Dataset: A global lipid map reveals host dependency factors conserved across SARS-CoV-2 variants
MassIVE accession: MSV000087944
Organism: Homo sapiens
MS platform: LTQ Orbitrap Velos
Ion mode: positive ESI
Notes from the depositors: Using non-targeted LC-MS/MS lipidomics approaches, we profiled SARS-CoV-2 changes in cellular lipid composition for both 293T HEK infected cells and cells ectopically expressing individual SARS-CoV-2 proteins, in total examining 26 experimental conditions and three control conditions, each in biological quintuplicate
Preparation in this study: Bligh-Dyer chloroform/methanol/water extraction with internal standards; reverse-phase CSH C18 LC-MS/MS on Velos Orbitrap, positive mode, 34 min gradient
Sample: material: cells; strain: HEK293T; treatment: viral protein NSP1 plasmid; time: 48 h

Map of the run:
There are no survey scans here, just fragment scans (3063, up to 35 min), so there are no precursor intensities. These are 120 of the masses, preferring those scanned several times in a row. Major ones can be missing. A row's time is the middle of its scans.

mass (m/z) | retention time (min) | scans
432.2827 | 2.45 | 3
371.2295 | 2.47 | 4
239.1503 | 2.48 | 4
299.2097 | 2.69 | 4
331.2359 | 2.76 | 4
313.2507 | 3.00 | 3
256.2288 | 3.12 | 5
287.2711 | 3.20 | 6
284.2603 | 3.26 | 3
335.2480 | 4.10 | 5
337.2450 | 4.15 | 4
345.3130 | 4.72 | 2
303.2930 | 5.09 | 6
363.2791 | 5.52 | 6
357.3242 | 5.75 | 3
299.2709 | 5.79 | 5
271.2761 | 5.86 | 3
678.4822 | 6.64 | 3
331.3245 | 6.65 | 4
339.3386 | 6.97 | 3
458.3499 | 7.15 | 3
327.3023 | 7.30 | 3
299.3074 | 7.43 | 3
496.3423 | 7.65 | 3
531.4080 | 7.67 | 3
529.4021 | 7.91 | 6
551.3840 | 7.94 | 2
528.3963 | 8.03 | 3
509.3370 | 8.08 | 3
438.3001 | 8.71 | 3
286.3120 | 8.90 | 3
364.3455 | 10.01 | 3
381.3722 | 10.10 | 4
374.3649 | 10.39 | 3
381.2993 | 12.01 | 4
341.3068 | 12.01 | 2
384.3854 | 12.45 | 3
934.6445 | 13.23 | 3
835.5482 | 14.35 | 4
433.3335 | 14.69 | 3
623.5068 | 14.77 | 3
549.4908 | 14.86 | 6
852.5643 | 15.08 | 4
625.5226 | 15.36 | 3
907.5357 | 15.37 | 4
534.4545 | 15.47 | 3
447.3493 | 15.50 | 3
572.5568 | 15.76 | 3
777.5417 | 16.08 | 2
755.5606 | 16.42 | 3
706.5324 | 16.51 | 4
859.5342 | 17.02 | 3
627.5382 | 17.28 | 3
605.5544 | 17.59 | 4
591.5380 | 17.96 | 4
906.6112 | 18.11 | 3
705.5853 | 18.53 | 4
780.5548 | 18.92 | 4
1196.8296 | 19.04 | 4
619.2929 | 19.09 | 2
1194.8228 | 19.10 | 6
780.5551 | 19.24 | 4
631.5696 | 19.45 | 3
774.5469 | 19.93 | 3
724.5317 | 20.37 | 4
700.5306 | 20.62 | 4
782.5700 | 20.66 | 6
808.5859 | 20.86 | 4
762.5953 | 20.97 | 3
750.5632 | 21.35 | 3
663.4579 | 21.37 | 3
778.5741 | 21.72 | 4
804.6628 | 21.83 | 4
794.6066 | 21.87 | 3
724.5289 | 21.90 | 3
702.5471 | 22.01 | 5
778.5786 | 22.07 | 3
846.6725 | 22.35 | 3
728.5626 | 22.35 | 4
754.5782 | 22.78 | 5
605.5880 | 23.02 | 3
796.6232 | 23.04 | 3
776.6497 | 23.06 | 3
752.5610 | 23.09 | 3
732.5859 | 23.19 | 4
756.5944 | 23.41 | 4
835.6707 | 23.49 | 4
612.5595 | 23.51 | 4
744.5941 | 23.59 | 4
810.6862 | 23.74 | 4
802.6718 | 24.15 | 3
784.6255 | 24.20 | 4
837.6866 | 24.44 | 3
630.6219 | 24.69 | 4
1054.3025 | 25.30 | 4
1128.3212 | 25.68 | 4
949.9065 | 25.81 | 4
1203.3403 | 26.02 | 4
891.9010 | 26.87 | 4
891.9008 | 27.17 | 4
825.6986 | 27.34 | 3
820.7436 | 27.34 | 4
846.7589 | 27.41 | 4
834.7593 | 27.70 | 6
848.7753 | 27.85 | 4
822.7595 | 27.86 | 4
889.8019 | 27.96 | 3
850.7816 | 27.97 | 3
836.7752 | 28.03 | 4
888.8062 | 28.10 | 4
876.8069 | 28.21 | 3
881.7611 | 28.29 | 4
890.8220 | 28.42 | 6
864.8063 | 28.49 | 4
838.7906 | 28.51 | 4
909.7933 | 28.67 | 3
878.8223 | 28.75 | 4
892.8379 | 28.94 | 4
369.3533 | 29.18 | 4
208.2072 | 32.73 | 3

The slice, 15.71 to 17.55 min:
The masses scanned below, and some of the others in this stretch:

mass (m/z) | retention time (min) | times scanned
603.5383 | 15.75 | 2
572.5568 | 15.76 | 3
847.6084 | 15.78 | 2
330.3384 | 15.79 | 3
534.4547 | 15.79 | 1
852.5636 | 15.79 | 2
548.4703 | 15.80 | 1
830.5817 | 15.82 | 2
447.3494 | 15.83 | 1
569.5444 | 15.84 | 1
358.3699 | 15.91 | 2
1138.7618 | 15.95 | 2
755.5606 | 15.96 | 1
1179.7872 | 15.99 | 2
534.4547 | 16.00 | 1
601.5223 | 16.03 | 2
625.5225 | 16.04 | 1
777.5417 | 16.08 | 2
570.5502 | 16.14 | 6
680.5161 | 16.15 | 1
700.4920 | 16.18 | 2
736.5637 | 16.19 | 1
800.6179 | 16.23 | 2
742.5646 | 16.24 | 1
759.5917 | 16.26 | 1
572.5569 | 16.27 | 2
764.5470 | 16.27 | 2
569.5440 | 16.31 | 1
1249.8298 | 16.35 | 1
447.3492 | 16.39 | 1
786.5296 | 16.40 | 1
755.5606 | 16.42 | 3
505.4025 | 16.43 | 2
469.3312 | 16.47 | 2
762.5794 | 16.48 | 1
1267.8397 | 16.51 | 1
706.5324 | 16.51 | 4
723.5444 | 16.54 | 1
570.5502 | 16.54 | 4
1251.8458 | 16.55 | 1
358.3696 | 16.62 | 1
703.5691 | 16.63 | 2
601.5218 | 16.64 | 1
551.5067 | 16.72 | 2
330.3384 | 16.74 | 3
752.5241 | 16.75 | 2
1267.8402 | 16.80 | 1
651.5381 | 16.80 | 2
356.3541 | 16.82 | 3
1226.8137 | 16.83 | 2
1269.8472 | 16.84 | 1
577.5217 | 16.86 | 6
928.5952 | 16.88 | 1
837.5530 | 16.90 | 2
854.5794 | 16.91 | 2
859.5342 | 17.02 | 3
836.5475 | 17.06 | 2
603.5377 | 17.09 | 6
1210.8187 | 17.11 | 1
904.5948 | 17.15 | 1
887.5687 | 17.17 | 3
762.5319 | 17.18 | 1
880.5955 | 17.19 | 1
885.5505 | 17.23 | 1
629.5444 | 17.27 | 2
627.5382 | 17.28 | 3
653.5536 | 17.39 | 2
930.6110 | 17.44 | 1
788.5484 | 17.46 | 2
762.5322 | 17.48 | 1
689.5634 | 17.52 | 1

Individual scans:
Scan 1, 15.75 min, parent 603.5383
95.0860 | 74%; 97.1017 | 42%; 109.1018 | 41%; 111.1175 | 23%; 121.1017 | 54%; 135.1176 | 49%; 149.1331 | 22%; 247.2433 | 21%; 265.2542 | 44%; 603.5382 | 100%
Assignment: Likely formula C39H72O5 ([M+H-H2O]+, ion C39H71O4+). (p = 0.96). Likely class: Glycerolipids.
Peak formulas, by exact mass: 95.0860 = C7H11+ | 97.1017 = C7H13+ | 109.1018 = C8H13+ | 111.1175 = C8H15+ | 121.1017 = C9H13+ | 135.1176 = C10H15+ | 149.1331 = C11H17+ | 247.2433 = C18H31+ | 265.2542 = C18H33O+ | 603.5382 = precursor

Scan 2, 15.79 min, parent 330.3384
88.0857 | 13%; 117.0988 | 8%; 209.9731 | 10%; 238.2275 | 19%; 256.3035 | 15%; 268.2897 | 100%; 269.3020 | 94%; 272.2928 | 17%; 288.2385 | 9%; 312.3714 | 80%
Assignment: Ion formula probably C20H44NO2+. Much of the strong signal is not assigned to this ion.

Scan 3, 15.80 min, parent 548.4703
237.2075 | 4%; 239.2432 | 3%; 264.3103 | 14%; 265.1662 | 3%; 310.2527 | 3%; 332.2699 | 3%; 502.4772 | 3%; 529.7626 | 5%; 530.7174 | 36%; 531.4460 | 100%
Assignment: Ion formula probably C34H62NO4+.

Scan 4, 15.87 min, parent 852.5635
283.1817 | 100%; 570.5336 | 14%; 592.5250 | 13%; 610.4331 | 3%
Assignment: Ion formula probably C43H83NO13P+. This scan alone may not settle the call.

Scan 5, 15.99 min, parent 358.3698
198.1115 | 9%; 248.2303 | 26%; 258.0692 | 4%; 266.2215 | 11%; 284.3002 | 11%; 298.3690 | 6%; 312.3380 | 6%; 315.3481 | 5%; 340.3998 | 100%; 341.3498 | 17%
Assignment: Ion formula probably C22H48NO2+. Much of the strong signal is not assigned to this ion.

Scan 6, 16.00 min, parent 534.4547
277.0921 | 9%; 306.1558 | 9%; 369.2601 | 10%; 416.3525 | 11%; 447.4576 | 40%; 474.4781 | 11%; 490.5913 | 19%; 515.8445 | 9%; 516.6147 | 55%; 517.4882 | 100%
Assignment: Ion formula probably C33H60NO4+. Much of the strong signal is not assigned to this ion.

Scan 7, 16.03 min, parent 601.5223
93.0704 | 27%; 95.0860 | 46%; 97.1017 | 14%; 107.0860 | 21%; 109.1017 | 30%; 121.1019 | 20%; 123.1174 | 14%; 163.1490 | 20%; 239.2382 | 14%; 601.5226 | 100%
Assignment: Likely formula C39H70O5 ([M+H-H2O]+, ion C39H69O4+). (p = 0.96). Likely class: Glycerolipids.
Peak formulas, by exact mass: 93.0704 = C7H9+ | 95.0860 = C7H11+ | 97.1017 = C7H13+ | 107.0860 = C8H11+ | 109.1017 = C8H13+ | 121.1019 = C9H13+ | 123.1174 = C9H15+ | 163.1490 = C12H19+ | 239.2382 = C16H31O+ | 601.5226 = precursor

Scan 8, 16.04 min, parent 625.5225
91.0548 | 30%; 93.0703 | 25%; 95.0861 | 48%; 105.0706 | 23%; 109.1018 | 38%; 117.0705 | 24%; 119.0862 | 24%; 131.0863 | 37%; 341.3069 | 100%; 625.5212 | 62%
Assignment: Ion formula probably C41H69O4+.
Peak formulas, by exact mass: 91.0548 = C7H7+ | 93.0703 = C7H9+ | 95.0861 = C7H11+ | 105.0706 = C8H9+ | 109.1018 = C8H13+ | 117.0705 = C9H9+ | 119.0862 = C9H11+ | 131.0863 = C10H11+ | 341.3069 = C21H41O3+ | 625.5212 = precursor

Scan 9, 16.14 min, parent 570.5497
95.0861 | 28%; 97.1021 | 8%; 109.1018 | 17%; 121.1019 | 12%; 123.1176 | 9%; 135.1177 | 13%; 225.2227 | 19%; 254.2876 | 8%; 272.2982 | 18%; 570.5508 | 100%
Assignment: By mass alone: 135.1177 C10H15+, 123.1176 C9H15+, 121.1019 C9H13+, 109.1018 C8H13+, 97.1021 C7H13+, 95.0861 C7H11+.

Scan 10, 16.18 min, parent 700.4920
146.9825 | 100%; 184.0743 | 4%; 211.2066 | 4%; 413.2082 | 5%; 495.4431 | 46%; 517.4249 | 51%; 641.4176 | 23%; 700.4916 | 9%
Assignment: [M+Na]+ of C36H72NO8P. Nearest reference: PC 28:0; the fit is partial. Belongs to phosphatidylcholine.
Peak formulas, by exact mass: 146.9825 = C2H5NaO4P+ | 211.2066 = C14H27O+ | 413.2082 = C19H35NaO6P+ | 495.4431 = C31H59O4+ | 517.4249 = C31H58NaO4+ | 700.4916 = precursor

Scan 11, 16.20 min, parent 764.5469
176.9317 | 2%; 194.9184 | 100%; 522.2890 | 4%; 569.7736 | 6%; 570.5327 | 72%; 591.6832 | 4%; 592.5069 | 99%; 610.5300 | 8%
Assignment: Ion formula probably C40H79NO10P+. This scan alone may not settle the call.

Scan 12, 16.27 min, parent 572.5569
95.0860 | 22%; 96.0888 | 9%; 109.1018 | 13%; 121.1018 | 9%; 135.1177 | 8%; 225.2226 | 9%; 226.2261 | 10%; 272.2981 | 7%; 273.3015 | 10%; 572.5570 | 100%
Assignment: By mass alone: 135.1177 C10H15+, 121.1018 C9H13+, 109.1018 C8H13+, 95.0860 C7H11+.

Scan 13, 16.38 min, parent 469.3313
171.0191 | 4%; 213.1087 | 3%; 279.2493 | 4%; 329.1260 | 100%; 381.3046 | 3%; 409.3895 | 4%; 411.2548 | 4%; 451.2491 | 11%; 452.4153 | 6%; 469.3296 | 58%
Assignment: Ion formula probably C28H46NaO4+. This scan alone may not settle the call. Much of the strong signal is not assigned to this ion.

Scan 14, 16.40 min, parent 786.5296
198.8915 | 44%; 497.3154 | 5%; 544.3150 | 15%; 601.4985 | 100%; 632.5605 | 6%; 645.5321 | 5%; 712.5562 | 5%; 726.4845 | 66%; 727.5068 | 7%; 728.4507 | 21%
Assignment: A weak lead: PS 34:0, C40H78NO10P, [M+Na]+. (p = 0.58).
Peak formulas, by exact mass: 632.5605 = C38H75NNaO4+ | 728.4507 = C36H68NNaO10P+ loss of C4H10

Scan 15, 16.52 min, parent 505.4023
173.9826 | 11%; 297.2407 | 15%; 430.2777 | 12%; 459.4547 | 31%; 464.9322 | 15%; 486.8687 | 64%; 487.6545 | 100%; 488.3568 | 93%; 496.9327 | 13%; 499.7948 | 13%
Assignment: Ion formula probably C30H53N2O4+. This scan alone may not settle the call. Much of the strong signal is not assigned to this ion.

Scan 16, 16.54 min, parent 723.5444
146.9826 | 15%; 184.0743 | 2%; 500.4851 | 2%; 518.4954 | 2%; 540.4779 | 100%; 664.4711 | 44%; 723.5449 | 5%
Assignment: Lipid SM 34:2;O2 (C39H77N2O6P, [M+Na]+); chains and positions are not fixed. (p = 0.98).
Peak formulas, by exact mass: 146.9826 = C2H5NaO4P+ | 540.4779 = C34H63NNaO2+ | 664.4711 = C36H68NNaO6P+ loss of C3H9N | 723.5449 = precursor

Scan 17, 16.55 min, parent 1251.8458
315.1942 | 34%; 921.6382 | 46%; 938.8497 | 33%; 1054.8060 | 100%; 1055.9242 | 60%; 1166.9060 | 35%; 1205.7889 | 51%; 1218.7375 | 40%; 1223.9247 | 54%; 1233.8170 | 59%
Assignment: Ion formula probably C63H112N12NaO12+. This ion alone may not settle the call.

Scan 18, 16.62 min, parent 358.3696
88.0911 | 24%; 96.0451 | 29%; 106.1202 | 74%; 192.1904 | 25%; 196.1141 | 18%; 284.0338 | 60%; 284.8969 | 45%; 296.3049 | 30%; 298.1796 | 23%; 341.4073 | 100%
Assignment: Ion formula probably C22H48NO2+.

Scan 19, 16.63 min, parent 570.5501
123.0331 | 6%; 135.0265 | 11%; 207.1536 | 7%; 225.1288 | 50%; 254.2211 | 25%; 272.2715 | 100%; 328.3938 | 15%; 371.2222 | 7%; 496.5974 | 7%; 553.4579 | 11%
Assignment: Ion formula probably C35H72NO4+. This scan alone may not settle the call.

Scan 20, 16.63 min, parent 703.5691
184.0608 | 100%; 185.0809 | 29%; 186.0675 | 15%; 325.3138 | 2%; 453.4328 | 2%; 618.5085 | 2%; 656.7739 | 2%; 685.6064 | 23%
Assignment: Ion formula probably C47H75O4+. This scan alone may not settle the call. Much of the strong signal is not assigned to this ion.

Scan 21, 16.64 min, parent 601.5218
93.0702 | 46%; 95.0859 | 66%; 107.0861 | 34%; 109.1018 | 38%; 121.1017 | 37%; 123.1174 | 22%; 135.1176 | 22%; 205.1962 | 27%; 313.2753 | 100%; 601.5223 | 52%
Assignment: Ion formula probably C39H69O4+.
Peak formulas, by exact mass: 93.0702 = C7H9+ | 95.0859 = C7H11+ | 107.0861 = C8H11+ | 109.1018 = C8H13+ | 121.1017 = C9H13+ | 123.1174 = C9H15+ | 135.1176 = C10H15+ | 205.1962 = C15H25+ | 313.2753 = C19H37O3+ | 601.5223 = precursor

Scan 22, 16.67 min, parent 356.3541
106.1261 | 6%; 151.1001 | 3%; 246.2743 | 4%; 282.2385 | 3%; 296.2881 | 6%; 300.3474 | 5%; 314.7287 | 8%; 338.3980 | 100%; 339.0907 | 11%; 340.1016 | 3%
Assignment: Ion formula probably C22H46NO2+. Much of the strong signal is not assigned to this ion.

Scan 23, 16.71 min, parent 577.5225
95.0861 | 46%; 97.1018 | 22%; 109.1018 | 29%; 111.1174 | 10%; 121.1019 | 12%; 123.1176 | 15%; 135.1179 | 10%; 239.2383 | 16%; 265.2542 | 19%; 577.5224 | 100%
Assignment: Composition C37H69O4+; not identified further. (p = 1.00). Likely class: Glycerolipids.
Peak formulas, by exact mass: 95.0861 = C7H11+ | 97.1018 = C7H13+ | 109.1018 = C8H13+ | 111.1174 = C8H15+ | 121.1019 = C9H13+ | 123.1176 = C9H15+ | 135.1179 = C10H15+ | 239.2383 = C16H31O+ | 265.2542 = C18H33O+ | 577.5224 = precursor

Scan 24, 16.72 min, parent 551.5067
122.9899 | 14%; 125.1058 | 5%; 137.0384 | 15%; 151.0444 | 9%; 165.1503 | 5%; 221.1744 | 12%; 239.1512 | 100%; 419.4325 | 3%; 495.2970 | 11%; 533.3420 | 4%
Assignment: Ion formula probably C35H67O4+. This scan alone may not settle the call.

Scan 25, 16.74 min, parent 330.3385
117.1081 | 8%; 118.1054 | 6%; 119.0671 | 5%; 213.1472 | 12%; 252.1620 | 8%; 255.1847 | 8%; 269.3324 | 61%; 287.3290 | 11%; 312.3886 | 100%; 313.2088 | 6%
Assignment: Ion formula probably C20H44NO2+. Much of the strong signal is not assigned to this ion.

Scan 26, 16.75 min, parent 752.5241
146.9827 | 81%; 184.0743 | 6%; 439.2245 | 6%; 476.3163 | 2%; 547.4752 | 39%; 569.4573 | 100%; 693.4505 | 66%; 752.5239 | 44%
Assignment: Likely formula C40H76NO8P ([M+Na]+, ion C40H76NNaO8P+). (p = 0.98). Likely class: Glycerophospholipids.
Peak formulas, by exact mass: 146.9827 = C2H5NaO4P+ | 439.2245 = C21H37NaO6P+ | 547.4752 = C35H63O4+ | 693.4505 = C37H67NaO8P+ loss of C3H9N | 752.5239 = precursor

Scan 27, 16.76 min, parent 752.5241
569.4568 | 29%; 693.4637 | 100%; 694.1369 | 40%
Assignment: Ion formula probably C40H76NNaO8P+. This scan alone may not settle the call.

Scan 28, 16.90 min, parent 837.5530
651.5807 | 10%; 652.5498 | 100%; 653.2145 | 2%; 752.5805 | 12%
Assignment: Ion formula probably C46H79NO10P+. What was isolated is the M+1 isotope of that ion.

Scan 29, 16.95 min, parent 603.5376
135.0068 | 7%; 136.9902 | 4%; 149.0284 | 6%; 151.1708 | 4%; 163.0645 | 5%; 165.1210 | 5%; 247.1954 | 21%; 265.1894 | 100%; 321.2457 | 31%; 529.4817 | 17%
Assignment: Composition C39H71O4+; not identified further. This scan alone may not settle the call. Much of the strong signal is not assigned to this ion.

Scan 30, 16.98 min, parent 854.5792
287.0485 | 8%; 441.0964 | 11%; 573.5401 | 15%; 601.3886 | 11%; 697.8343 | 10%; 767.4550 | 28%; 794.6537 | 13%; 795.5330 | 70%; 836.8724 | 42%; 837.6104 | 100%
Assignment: Ion formula probably C43H85NO13P+.

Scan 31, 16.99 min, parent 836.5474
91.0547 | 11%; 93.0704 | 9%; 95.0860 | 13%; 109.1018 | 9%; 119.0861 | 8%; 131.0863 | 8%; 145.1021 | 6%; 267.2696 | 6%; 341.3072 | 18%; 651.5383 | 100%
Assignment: [M+H]+ of PS 40:6, C46H78NO10P (rule-based lipid annotation).
Peak formulas, by exact mass: 91.0547 = C7H7+ | 93.0704 = C7H9+ | 95.0860 = C7H11+ | 109.1018 = C8H13+ | 119.0861 = C9H11+ | 131.0863 = C10H11+ | 145.1021 = C11H13+ | 267.2696 = C18H35O+ | 341.3072 = C21H41O3+

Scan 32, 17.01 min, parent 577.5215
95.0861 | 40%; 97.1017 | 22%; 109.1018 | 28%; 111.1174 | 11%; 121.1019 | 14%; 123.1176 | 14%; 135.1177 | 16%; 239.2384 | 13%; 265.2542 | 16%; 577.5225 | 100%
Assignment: Composition C37H69O4+; not identified further. (p = 1.00). Likely class: Glycerolipids.
Peak formulas, by exact mass: 95.0861 = C7H11+ | 97.1017 = C7H13+ | 109.1018 = C8H13+ | 111.1174 = C8H15+ | 121.1019 = C9H13+ | 123.1176 = C9H15+ | 135.1177 = C10H15+ | 239.2384 = C16H31O+ | 265.2542 = C18H33O+ | 577.5225 = precursor

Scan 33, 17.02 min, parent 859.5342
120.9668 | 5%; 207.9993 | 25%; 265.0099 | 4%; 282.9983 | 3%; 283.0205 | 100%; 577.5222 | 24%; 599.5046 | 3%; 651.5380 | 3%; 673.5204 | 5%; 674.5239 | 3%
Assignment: Lipid PI 34:1 (C43H81O13P, [M+Na]+); chains and positions are not fixed. (p = 0.98).
Peak formulas, by exact mass: 283.0205 = C6H13NaO9P+ | 577.5222 = C37H69O4+

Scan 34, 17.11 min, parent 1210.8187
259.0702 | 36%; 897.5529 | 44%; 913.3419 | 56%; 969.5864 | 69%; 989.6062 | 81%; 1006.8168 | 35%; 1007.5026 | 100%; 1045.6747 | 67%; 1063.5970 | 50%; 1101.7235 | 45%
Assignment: Ion formula probably C61H109N11NaO12+. (p = 0.58).
Candidates for C61H109N11O12 [M+Na]+, with the chance of each: Cyclosporin B, CC=CCC(C)C(O)C1C(=O)NC(C)C(=O)N(C)CC(=O)N(C)C(CC(C)C)C(=O)NC(C(C)C)C(=O)N(C)C(CC(C)C)C(=O)NC(C)C(=O)NC(C)C(=O)N(C)C(CC(C)C)C(=O)N(C)C(CC(C)C)C(=O)N(C)C(C(C)C)C(=O)N1C 6% | Cyclosporin E, CC=CCC(C)C(O)C1C(=O)NC(CC)C(=O)N(C)CC(=O)N(C)C(CC(C)C)C(=O)NC(C(C)C)C(=O)N(C)C(CC(C)C)C(=O)NC(C)C(=O)NC(C)C(=O)N(C)C(CC(C)C)C(=O)N(C)C(CC(C)C)C(=O)NC(C(C)C)C(=O)N1C 4% | something else 90%

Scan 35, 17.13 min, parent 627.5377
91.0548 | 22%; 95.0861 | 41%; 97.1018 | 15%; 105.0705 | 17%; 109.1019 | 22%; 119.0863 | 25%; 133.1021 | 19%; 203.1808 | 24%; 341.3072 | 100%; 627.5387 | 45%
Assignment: Ion formula probably C41H71O4+.
Peak formulas, by exact mass: 91.0548 = C7H7+ | 95.0861 = C7H11+ | 97.1018 = C7H13+ | 105.0705 = C8H9+ | 109.1019 = C8H13+ | 119.0863 = C9H11+ | 133.1021 = C10H13+ | 203.1808 = C15H23+ | 341.3072 = C21H41O3+ | 627.5387 = precursor

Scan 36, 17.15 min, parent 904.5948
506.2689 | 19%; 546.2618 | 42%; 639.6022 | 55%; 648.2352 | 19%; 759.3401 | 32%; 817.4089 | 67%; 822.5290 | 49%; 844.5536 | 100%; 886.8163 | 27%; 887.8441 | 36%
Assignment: A weak lead: PI 38:4, C47H83O13P, [M+NH4]+.

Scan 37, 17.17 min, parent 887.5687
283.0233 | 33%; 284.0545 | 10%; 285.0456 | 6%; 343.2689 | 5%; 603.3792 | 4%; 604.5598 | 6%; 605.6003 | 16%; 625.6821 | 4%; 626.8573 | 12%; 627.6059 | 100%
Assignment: Ion formula probably C47H84O13P+. This scan alone may not settle the call.

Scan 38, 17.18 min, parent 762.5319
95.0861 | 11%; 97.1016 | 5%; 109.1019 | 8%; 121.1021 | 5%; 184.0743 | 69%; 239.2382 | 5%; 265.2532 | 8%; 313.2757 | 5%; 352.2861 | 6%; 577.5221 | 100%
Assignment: A weak lead: PS 34:1, C40H76NO10P, [M+H]+. (p = 0.51).
Peak formulas, by exact mass: 95.0861 = C7H11+ | 97.1016 = C7H13+ | 109.1019 = C8H13+ | 121.1021 = C9H13+ | 184.0743 = C5H15NO4P+ | 239.2382 = C16H31O+ | 265.2532 = C18H33O+ | 313.2757 = C19H37O3+ | 352.2861 = C21H38NO3+ | 577.5221 = C37H69O4+

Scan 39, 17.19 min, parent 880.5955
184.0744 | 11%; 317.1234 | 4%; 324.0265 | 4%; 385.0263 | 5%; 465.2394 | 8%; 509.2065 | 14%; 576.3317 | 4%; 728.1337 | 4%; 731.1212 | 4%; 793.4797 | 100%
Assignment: Ion formula probably C45H87NO13P+. This scan alone may not settle the call.

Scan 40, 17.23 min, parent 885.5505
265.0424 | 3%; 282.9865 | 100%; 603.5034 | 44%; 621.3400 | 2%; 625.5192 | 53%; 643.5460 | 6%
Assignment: Ion formula probably C45H83NaO13P+. This scan alone may not settle the call. (p = 0.72).
Peak formulas, by exact mass: 603.5034 = C38H67O5+

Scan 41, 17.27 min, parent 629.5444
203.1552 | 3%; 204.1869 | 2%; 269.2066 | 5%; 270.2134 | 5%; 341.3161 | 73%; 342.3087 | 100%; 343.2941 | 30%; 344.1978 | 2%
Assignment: Ion formula probably C41H71O4+. What was isolated is the M+2 isotope of that ion.

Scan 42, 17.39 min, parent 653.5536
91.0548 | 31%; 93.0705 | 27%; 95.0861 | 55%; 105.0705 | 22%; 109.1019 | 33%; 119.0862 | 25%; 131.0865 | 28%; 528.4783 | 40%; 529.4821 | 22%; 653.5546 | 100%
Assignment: Composition C43H73O4+; not identified further. (p = 0.98). Likely class: Glycerolipids.
Peak formulas, by exact mass: 91.0548 = C7H7+ | 93.0705 = C7H9+ | 95.0861 = C7H11+ | 105.0705 = C8H9+ | 109.1019 = C8H13+ | 119.0862 = C9H11+ | 131.0865 = C10H11+ | 653.5546 = precursor

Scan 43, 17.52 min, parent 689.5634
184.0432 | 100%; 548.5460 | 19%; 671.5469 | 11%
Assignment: Ion formula probably C38H78N2O6P+. This scan alone may not settle the call.

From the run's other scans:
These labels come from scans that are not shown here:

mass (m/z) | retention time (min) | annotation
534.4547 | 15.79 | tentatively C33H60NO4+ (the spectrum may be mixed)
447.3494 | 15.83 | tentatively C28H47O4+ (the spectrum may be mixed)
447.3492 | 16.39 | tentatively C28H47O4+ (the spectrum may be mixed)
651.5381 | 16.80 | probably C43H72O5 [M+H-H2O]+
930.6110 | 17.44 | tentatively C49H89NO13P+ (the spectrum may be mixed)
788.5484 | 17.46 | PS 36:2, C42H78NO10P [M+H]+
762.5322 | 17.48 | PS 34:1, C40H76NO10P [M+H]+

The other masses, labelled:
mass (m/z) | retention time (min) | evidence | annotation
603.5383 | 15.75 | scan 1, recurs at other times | probably C39H72O5 [M+H-H2O]+ (perhaps background, or a peak's tail)
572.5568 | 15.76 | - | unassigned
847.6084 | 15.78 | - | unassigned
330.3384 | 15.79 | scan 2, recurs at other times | tentatively C20H44NO2+ (the spectrum may be mixed) (perhaps background, or a peak's tail)
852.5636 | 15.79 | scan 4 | tentatively C43H83NO13P+
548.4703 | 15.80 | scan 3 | tentatively C34H62NO4+
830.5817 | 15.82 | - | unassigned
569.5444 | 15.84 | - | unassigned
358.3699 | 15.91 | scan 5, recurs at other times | tentatively C22H48NO2+ (the spectrum may be mixed) (perhaps background, or a peak's tail)
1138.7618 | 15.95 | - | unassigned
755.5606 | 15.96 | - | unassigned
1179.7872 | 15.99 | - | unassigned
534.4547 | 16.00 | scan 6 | tentatively C33H60NO4+ (the spectrum may be mixed)
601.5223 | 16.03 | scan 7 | probably C39H70O5 [M+H-H2O]+
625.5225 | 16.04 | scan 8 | tentatively C41H69O4+
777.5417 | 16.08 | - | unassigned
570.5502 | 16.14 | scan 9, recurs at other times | unassigned (perhaps background, or a peak's tail)
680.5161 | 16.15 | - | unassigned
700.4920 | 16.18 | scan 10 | tentatively PC 28:0 or an isomer, C36H72NO8P [M+Na]+
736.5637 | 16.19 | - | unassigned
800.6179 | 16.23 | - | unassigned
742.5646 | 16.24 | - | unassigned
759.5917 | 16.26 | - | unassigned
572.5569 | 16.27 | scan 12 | unassigned
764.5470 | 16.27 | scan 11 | tentatively C40H79NO10P+
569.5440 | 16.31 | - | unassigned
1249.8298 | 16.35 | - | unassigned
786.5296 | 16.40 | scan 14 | tentatively PS 34:0, C40H78NO10P [M+Na]+
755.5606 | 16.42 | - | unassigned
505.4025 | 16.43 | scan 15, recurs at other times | tentatively C30H53N2O4+ (the spectrum may be mixed) (perhaps background, or a peak's tail)
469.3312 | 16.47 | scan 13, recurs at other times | tentatively C28H46NaO4+ (the spectrum may be mixed) (perhaps background, or a peak's tail)
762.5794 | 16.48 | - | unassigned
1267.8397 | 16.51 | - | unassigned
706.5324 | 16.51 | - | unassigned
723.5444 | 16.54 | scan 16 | SM 34:2;O2, C39H77N2O6P [M+Na]+
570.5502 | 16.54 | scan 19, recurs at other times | tentatively C35H72NO4+ (perhaps background, or a peak's tail)
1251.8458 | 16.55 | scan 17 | tentatively C63H112N12NaO12+
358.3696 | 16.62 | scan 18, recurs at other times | tentatively C22H48NO2+ (perhaps background, or a peak's tail)
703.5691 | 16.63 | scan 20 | tentatively C47H75O4+ (the spectrum may be mixed)
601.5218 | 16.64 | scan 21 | tentatively C39H69O4+
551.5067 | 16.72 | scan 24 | tentatively C35H67O4+
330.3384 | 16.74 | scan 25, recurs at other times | tentatively C20H44NO2+ (the spectrum may be mixed) (perhaps background, or a peak's tail)
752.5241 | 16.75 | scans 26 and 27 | probably C40H76NO8P [M+Na]+
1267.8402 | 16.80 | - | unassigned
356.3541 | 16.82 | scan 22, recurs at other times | tentatively C22H46NO2+ (the spectrum may be mixed) (perhaps background, or a peak's tail)
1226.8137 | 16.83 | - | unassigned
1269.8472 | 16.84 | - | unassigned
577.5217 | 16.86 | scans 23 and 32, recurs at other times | C37H69O4+ (perhaps background, or a peak's tail)
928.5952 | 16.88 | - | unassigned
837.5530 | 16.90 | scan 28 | perhaps an isotope peak of C46H79NO10P+
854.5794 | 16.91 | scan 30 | tentatively C43H85NO13P+
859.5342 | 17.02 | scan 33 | PI 34:1, C43H81O13P [M+Na]+
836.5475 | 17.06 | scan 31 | PS 40:6, C46H78NO10P [M+H]+
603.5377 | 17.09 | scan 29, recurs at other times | probably C39H71O4+ (the spectrum may be mixed) (perhaps background, or a peak's tail)
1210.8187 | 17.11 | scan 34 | tentatively C61H109N11NaO12+
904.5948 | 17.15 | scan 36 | tentatively PI 38:4, C47H83O13P [M+NH4]+
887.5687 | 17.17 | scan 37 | tentatively C47H84O13P+
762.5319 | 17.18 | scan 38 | tentatively PS 34:1, C40H76NO10P [M+H]+
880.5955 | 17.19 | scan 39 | tentatively C45H87NO13P+
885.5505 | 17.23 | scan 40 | tentatively C45H83NaO13P+
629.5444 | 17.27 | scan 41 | perhaps an isotope peak of C41H71O4+
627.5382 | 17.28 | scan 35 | tentatively C41H71O4+
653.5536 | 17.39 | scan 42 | C43H73O4+
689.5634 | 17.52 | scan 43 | tentatively C38H78N2O6P+